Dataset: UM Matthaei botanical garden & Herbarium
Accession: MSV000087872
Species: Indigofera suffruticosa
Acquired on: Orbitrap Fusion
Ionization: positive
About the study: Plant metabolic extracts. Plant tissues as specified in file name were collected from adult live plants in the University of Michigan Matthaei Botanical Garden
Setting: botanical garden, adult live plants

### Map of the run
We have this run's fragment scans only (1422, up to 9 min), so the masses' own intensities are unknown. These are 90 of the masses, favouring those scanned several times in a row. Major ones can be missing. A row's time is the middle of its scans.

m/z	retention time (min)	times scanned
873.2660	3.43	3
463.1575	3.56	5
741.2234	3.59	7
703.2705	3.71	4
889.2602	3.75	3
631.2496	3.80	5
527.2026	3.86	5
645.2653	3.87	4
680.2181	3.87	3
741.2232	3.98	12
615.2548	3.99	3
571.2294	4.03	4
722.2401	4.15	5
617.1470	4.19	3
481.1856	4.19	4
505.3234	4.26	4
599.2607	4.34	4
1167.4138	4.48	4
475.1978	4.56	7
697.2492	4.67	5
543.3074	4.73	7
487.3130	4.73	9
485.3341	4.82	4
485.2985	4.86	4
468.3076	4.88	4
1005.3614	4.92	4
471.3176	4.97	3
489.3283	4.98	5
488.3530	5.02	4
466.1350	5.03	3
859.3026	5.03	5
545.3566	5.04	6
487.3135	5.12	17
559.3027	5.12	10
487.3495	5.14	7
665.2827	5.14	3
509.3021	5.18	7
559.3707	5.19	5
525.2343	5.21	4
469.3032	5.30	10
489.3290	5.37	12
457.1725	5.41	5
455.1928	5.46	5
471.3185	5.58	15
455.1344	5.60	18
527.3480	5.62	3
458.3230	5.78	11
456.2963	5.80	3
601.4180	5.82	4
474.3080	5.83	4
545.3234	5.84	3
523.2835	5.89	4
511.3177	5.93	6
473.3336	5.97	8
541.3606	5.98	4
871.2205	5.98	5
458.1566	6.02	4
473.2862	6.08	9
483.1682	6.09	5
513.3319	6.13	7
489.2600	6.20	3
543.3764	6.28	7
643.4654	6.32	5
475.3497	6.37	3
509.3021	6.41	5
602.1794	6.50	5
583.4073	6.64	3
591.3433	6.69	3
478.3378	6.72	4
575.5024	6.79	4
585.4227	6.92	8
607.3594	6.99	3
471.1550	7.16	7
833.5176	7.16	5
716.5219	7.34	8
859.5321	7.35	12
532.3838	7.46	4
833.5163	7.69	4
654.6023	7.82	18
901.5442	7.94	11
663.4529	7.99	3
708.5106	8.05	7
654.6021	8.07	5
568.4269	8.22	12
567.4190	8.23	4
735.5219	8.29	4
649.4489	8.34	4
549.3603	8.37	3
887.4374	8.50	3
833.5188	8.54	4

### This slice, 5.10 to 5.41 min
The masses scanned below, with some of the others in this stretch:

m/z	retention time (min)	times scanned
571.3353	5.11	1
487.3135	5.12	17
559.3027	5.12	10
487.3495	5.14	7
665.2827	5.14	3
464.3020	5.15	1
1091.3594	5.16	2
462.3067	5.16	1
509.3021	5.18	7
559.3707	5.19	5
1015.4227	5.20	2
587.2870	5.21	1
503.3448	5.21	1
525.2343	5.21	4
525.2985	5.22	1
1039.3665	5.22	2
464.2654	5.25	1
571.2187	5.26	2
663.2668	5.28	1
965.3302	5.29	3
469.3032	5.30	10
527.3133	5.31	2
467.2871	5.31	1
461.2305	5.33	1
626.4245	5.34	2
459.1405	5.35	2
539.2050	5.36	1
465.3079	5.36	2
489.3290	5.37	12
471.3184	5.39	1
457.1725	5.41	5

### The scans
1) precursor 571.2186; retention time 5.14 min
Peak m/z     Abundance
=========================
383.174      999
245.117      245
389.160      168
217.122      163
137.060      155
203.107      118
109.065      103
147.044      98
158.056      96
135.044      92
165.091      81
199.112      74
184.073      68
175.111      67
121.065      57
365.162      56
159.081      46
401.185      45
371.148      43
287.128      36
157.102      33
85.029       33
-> Small ions: 121.065 C8H9O+, 109.065 C7H9O+. No formula scored well. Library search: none.

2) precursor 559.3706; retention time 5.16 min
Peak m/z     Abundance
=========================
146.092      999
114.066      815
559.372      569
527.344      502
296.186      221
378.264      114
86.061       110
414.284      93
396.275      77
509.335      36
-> Losses from the precursor: CH4O to 527.344. Small ions: 146.092 C5H12N3O2+, 86.061 C4H8NO+. Ranked ion formulas (unconfirmed): C27H51N4O8+ 0.12. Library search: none.

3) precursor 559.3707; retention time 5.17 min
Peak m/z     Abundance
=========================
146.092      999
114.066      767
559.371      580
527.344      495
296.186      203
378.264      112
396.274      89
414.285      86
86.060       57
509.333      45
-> Losses from the precursor: CH4O to 527.344. Small ions: 146.092 C5H12N3O2+, 86.060 C4H8NO+. Ranked ion formulas (unconfirmed): C27H51N4O8+ 0.13. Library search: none.

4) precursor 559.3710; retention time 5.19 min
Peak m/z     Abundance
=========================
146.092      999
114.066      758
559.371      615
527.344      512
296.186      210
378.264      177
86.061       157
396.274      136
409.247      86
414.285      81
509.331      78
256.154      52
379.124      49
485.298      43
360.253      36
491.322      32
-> Losses from the precursor: CH4O to 527.344. Small ions: 146.092 C5H12N3O2+, 86.061 C4H8NO+. Ranked ion formulas (unconfirmed): C27H51N4O8+ 0.09. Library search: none.

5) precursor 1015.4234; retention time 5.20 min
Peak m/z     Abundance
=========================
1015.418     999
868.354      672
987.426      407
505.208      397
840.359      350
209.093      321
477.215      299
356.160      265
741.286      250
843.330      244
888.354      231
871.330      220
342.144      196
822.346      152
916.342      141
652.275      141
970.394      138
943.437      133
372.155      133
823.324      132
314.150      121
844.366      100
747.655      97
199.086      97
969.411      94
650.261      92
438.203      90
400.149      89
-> Best ion formula, uncertain: C53H59N8O13+. (p = 0.56).
Peaks: m/z 1015.418 C53H59N8O13+ (precursor); m/z 987.426 C52H59N8O12+; m/z 970.394 C52H56N7O12+; m/z 969.411 C52H57N8O11+; m/z 943.437 C51H59N8O10+; m/z 916.342 C49H50N5O13+; m/z 888.354 C47H50N7O11+; m/z 372.155 C19H22N3O5+; m/z 356.160 C19H22N3O4+; m/z 342.144 C18H20N3O4+; m/z 314.150 C17H20N3O3+; m/z 209.093 C10H13N2O3+; m/z 199.086 C12H11N2O+

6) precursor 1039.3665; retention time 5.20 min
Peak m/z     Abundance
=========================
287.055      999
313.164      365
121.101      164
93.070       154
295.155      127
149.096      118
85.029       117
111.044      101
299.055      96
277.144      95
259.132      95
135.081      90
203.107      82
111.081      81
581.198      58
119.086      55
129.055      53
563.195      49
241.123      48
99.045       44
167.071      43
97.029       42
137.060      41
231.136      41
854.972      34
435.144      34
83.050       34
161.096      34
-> Small ions: 149.096 C10H13O+, 135.081 C9H11O+, 129.055 C6H9O3+, 121.101 C9H13+, 119.086 C9H11+, 111.081 C7H11O+, 111.044 C6H7O2+, 93.070 C7H9+, 85.029 C4H5O2+. No formula scored well. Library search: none.

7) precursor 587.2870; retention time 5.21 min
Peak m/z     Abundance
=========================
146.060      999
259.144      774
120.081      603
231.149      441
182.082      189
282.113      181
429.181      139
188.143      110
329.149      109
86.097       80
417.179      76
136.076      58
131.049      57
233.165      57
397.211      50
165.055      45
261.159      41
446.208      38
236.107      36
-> Ion C33H39N4O6+, likely [M+H]+ of C33H38N4O6; structure open. (p = 0.84).
Peaks: m/z 429.181 C26H25N2O4+; m/z 397.211 C23H29N2O4+; m/z 329.149 C18H21N2O4+; m/z 282.113 C17H16NO3+; m/z 261.159 C15H21N2O2+; m/z 259.144 C15H19N2O2+; m/z 233.165 C14H21N2O+; m/z 231.149 C14H19N2O+; m/z 188.143 C13H18N+; m/z 182.082 C9H12NO3+; m/z 165.055 C9H9O3+; m/z 146.060 C9H8NO+; m/z 136.076 C8H10NO+; m/z 131.049 C9H7O+; m/z 120.081 C8H10N+; m/z 86.097 C5H12N+

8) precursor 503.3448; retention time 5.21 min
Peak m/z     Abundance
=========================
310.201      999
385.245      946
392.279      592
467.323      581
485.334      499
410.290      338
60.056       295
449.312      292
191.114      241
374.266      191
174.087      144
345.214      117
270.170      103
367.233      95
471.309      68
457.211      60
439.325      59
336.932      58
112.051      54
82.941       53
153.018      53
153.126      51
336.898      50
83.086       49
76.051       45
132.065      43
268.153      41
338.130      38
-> Best ion formula, uncertain: C29H47N2O5+. This scan alone may not settle the call.

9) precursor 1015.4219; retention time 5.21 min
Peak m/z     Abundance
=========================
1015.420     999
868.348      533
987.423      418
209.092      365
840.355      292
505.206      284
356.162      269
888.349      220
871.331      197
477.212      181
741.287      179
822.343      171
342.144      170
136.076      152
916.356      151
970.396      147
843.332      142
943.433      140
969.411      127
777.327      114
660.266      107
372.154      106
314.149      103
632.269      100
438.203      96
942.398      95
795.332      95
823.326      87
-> Best ion formula, uncertain: C53H59N8O13+. (p = 0.56).
Peaks: m/z 1015.420 C53H59N8O13+ (precursor); m/z 987.423 C52H59N8O12+; m/z 970.396 C52H56N7O12+; m/z 969.411 C52H57N8O11+; m/z 943.433 C51H59N8O10+; m/z 342.144 C18H20N3O4+; m/z 314.149 C17H20N3O3+; m/z 209.092 C10H13N2O3+; m/z 136.076 C8H10NO+

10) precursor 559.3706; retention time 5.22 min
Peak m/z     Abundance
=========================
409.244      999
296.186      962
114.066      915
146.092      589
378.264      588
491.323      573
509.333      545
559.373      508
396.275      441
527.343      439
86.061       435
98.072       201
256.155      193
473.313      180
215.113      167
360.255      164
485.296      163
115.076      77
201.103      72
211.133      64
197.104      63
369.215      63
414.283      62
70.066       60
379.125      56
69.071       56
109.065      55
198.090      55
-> Small ions: 146.092 C5H12N3O2+, 115.076 C6H11O2+, 109.065 C7H9O+, 86.061 C4H8NO+, 70.066 C4H8N+, 69.071 C5H9+. No formula scored well. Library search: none.

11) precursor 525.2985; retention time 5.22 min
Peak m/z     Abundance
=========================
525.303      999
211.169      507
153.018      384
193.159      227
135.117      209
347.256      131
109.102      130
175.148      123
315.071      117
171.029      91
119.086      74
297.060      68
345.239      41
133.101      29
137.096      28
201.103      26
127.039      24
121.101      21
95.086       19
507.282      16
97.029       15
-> Small ions: 137.096 C9H13O+, 135.117 C10H15+, 133.101 C10H13+, 119.086 C9H11+, 109.102 C8H13+. Ranked ion formulas (unconfirmed): C27H45N2O6S+ 0.13. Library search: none.

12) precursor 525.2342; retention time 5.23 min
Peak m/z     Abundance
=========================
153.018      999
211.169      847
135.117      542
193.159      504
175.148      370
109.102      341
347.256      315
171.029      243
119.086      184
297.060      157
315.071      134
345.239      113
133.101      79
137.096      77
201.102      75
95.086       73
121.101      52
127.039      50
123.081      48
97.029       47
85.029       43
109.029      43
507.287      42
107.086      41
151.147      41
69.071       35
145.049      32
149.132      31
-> Ion C26H37O11+, likely [M+H]+ of C26H36O11; structure open. (p = 0.81).
Peaks: m/z 315.071 C13H15O9+; m/z 297.060 C13H13O8+; m/z 211.169 C13H23O2+; m/z 193.159 C13H21O+; m/z 175.148 C13H19+; m/z 171.029 C7H7O5+; m/z 153.018 C7H5O4+; m/z 137.096 C9H13O+; m/z 135.117 C10H15+; m/z 133.101 C10H13+; m/z 127.039 C6H7O3+; m/z 123.081 C8H11O+; m/z 121.101 C9H13+; m/z 119.086 C9H11+; m/z 109.102 C8H13+; m/z 109.029 C6H5O2+; m/z 107.086 C8H11+; m/z 97.029 C5H5O2+; m/z 95.086 C7H11+; m/z 85.029 C4H5O2+

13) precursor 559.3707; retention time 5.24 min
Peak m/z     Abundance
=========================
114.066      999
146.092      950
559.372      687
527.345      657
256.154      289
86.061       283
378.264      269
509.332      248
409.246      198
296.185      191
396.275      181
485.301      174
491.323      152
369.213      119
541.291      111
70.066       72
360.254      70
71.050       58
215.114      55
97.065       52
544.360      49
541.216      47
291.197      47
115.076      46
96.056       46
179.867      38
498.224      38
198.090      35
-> Losses from the precursor: CH4O to 527.345. Small ions: 146.092 C5H12N3O2+, 97.065 C6H9O+, 86.061 C4H8NO+, 71.050 C4H7O+, 70.066 C4H8N+. No formula scored well. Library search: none.

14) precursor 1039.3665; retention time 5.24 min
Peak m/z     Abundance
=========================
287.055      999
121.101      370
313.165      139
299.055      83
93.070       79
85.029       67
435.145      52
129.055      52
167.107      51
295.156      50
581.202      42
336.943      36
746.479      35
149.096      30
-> Small ions: 129.055 C6H9O3+, 121.101 C9H13+, 93.070 C7H9+, 85.029 C4H5O2+. No formula scored well. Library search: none.

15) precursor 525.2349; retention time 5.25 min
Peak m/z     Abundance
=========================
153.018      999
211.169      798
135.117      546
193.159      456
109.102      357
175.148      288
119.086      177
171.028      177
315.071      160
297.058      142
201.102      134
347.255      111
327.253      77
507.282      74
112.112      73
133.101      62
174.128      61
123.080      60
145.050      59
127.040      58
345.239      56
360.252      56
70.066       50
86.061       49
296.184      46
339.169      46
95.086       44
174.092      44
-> Ion C26H37O11+, likely [M+H]+ of C26H36O11; structure open. (p = 0.78).
Peaks: m/z 315.071 C13H15O9+; m/z 211.169 C13H23O2+; m/z 193.159 C13H21O+; m/z 175.148 C13H19+; m/z 171.028 C7H7O5+; m/z 153.018 C7H5O4+; m/z 145.050 C6H9O4+; m/z 135.117 C10H15+; m/z 133.101 C10H13+; m/z 127.040 C6H7O3+; m/z 123.080 C8H11O+; m/z 119.086 C9H11+; m/z 109.102 C8H13+; m/z 95.086 C7H11+

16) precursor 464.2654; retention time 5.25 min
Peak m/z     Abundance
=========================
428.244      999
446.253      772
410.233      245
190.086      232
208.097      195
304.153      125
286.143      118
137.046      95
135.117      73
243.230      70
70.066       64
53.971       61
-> Ion C25H38NO7+, likely [M+H]+ of C25H37NO7; structure open. (p = 0.80).
Peaks: m/z 446.253 C25H36NO6+; m/z 428.244 C25H34NO5+; m/z 410.233 C25H32NO4+; m/z 304.153 C17H22NO4+; m/z 286.143 C17H20NO3+; m/z 208.097 C11H14NO3+; m/z 190.086 C11H12NO2+; m/z 135.117 C10H15+; m/z 70.066 C4H8N+

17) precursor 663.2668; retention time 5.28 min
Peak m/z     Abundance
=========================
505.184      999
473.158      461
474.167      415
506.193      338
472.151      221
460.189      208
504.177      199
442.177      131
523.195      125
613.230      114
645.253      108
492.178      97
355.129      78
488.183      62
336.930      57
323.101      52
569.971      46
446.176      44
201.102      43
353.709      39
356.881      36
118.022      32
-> Best ion formula, uncertain: C34H39N4O10+. (p = 0.50).
Peaks: m/z 645.253 C34H37N4O9+; m/z 613.230 C33H33N4O8+; m/z 523.195 C29H31O9+; m/z 506.193 C27H28N3O7+; m/z 504.177 C27H26N3O7+; m/z 492.178 C26H26N3O7+; m/z 488.183 C27H26N3O6+; m/z 474.167 C26H24N3O6+; m/z 472.151 C26H22N3O6+; m/z 446.176 C18H28N3O10+; m/z 442.177 C26H24N3O4+; m/z 355.129 C19H19N2O5+; m/z 323.101 C18H15N2O4+; m/z 201.102 C12H13N2O+

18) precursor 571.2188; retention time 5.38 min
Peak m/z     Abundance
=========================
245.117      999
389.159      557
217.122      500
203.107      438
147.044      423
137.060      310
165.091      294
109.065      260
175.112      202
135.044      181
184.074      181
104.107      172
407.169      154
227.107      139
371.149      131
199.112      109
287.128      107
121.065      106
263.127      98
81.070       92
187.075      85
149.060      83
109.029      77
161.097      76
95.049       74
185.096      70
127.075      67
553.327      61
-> Best ion formula, uncertain: C30H35O11+. (p = 0.63).
Peaks: m/z 407.169 C21H27O8+; m/z 389.159 C21H25O7+; m/z 371.149 C21H23O6+; m/z 287.128 C17H19O4+; m/z 263.127 C15H19O4+; m/z 245.117 C15H17O3+; m/z 227.107 C15H15O2+; m/z 217.122 C14H17O2+; m/z 203.107 C13H15O2+; m/z 199.112 C14H15O+; m/z 187.075 C12H11O2+; m/z 185.096 C13H13O+; m/z 175.112 C12H15O+; m/z 165.091 C10H13O2+; m/z 161.097 C11H13O+; m/z 149.060 C9H9O2+; m/z 147.044 C9H7O2+; m/z 137.060 C8H9O2+; m/z 135.044 C8H7O2+; m/z 127.075 C7H11O2+; m/z 121.065 C8H9O+; m/z 109.065 C7H9O+; m/z 109.029 C6H5O2+; m/z 95.049 C6H7O+; m/z 81.070 C6H9+

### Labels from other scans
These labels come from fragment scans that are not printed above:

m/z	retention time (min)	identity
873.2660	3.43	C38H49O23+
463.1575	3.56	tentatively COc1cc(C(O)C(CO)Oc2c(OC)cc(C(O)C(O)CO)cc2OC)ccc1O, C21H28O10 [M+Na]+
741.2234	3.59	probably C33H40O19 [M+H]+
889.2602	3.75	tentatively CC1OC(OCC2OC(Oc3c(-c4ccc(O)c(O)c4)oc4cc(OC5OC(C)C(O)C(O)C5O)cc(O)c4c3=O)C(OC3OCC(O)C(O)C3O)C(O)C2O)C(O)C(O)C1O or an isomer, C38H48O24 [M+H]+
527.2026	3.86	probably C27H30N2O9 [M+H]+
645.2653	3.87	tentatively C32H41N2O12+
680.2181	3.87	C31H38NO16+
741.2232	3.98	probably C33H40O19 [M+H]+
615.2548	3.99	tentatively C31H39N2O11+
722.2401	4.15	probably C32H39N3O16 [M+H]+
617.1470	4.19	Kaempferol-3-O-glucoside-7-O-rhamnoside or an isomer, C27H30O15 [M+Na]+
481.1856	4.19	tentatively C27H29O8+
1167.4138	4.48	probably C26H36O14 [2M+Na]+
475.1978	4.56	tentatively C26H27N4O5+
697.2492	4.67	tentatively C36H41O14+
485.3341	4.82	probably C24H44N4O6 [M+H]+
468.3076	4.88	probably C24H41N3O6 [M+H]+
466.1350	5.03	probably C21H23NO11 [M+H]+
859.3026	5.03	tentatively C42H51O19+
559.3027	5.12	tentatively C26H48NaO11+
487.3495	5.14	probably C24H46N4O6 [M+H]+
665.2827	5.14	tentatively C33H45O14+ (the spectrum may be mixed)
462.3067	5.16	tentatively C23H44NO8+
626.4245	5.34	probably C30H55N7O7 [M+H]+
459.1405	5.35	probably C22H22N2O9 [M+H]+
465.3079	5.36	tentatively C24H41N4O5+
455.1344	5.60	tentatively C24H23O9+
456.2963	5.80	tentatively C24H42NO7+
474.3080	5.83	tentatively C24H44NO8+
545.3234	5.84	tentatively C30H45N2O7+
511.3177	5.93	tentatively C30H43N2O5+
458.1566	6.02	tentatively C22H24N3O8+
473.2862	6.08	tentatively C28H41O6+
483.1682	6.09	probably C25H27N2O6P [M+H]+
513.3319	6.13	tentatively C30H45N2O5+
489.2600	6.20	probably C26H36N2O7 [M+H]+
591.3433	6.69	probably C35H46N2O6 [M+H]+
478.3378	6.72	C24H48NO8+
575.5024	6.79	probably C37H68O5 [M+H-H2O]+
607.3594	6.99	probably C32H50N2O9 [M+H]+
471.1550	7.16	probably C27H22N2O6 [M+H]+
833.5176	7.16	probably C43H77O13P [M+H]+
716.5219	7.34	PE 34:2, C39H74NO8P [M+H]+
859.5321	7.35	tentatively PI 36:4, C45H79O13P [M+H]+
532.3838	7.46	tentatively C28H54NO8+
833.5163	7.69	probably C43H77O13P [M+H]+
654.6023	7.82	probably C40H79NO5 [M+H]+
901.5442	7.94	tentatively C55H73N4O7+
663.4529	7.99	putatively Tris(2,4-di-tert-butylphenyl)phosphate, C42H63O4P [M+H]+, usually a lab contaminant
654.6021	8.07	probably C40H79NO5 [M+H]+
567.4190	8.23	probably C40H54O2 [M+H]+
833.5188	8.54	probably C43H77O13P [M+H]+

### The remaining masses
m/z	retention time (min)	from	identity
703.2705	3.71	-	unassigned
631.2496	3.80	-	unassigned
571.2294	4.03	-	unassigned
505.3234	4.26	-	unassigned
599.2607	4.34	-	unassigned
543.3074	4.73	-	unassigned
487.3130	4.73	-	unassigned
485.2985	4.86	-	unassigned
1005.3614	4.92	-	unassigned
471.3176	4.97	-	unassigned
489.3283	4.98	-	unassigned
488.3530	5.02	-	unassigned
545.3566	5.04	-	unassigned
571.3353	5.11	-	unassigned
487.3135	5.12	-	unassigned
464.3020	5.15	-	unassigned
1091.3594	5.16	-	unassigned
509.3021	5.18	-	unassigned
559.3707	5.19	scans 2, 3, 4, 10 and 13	unassigned
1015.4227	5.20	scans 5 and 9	tentatively C53H59N8O13+
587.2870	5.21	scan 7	probably C33H38N4O6 [M+H]+
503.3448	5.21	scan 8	tentatively C29H47N2O5+
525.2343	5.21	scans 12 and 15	probably C26H36O11 [M+H]+
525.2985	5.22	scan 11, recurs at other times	unassigned (perhaps background, or a peak's tail)
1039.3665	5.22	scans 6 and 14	unassigned
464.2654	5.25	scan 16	probably C25H37NO7 [M+H]+
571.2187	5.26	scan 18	tentatively C30H35O11+
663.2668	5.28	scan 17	tentatively C34H39N4O10+
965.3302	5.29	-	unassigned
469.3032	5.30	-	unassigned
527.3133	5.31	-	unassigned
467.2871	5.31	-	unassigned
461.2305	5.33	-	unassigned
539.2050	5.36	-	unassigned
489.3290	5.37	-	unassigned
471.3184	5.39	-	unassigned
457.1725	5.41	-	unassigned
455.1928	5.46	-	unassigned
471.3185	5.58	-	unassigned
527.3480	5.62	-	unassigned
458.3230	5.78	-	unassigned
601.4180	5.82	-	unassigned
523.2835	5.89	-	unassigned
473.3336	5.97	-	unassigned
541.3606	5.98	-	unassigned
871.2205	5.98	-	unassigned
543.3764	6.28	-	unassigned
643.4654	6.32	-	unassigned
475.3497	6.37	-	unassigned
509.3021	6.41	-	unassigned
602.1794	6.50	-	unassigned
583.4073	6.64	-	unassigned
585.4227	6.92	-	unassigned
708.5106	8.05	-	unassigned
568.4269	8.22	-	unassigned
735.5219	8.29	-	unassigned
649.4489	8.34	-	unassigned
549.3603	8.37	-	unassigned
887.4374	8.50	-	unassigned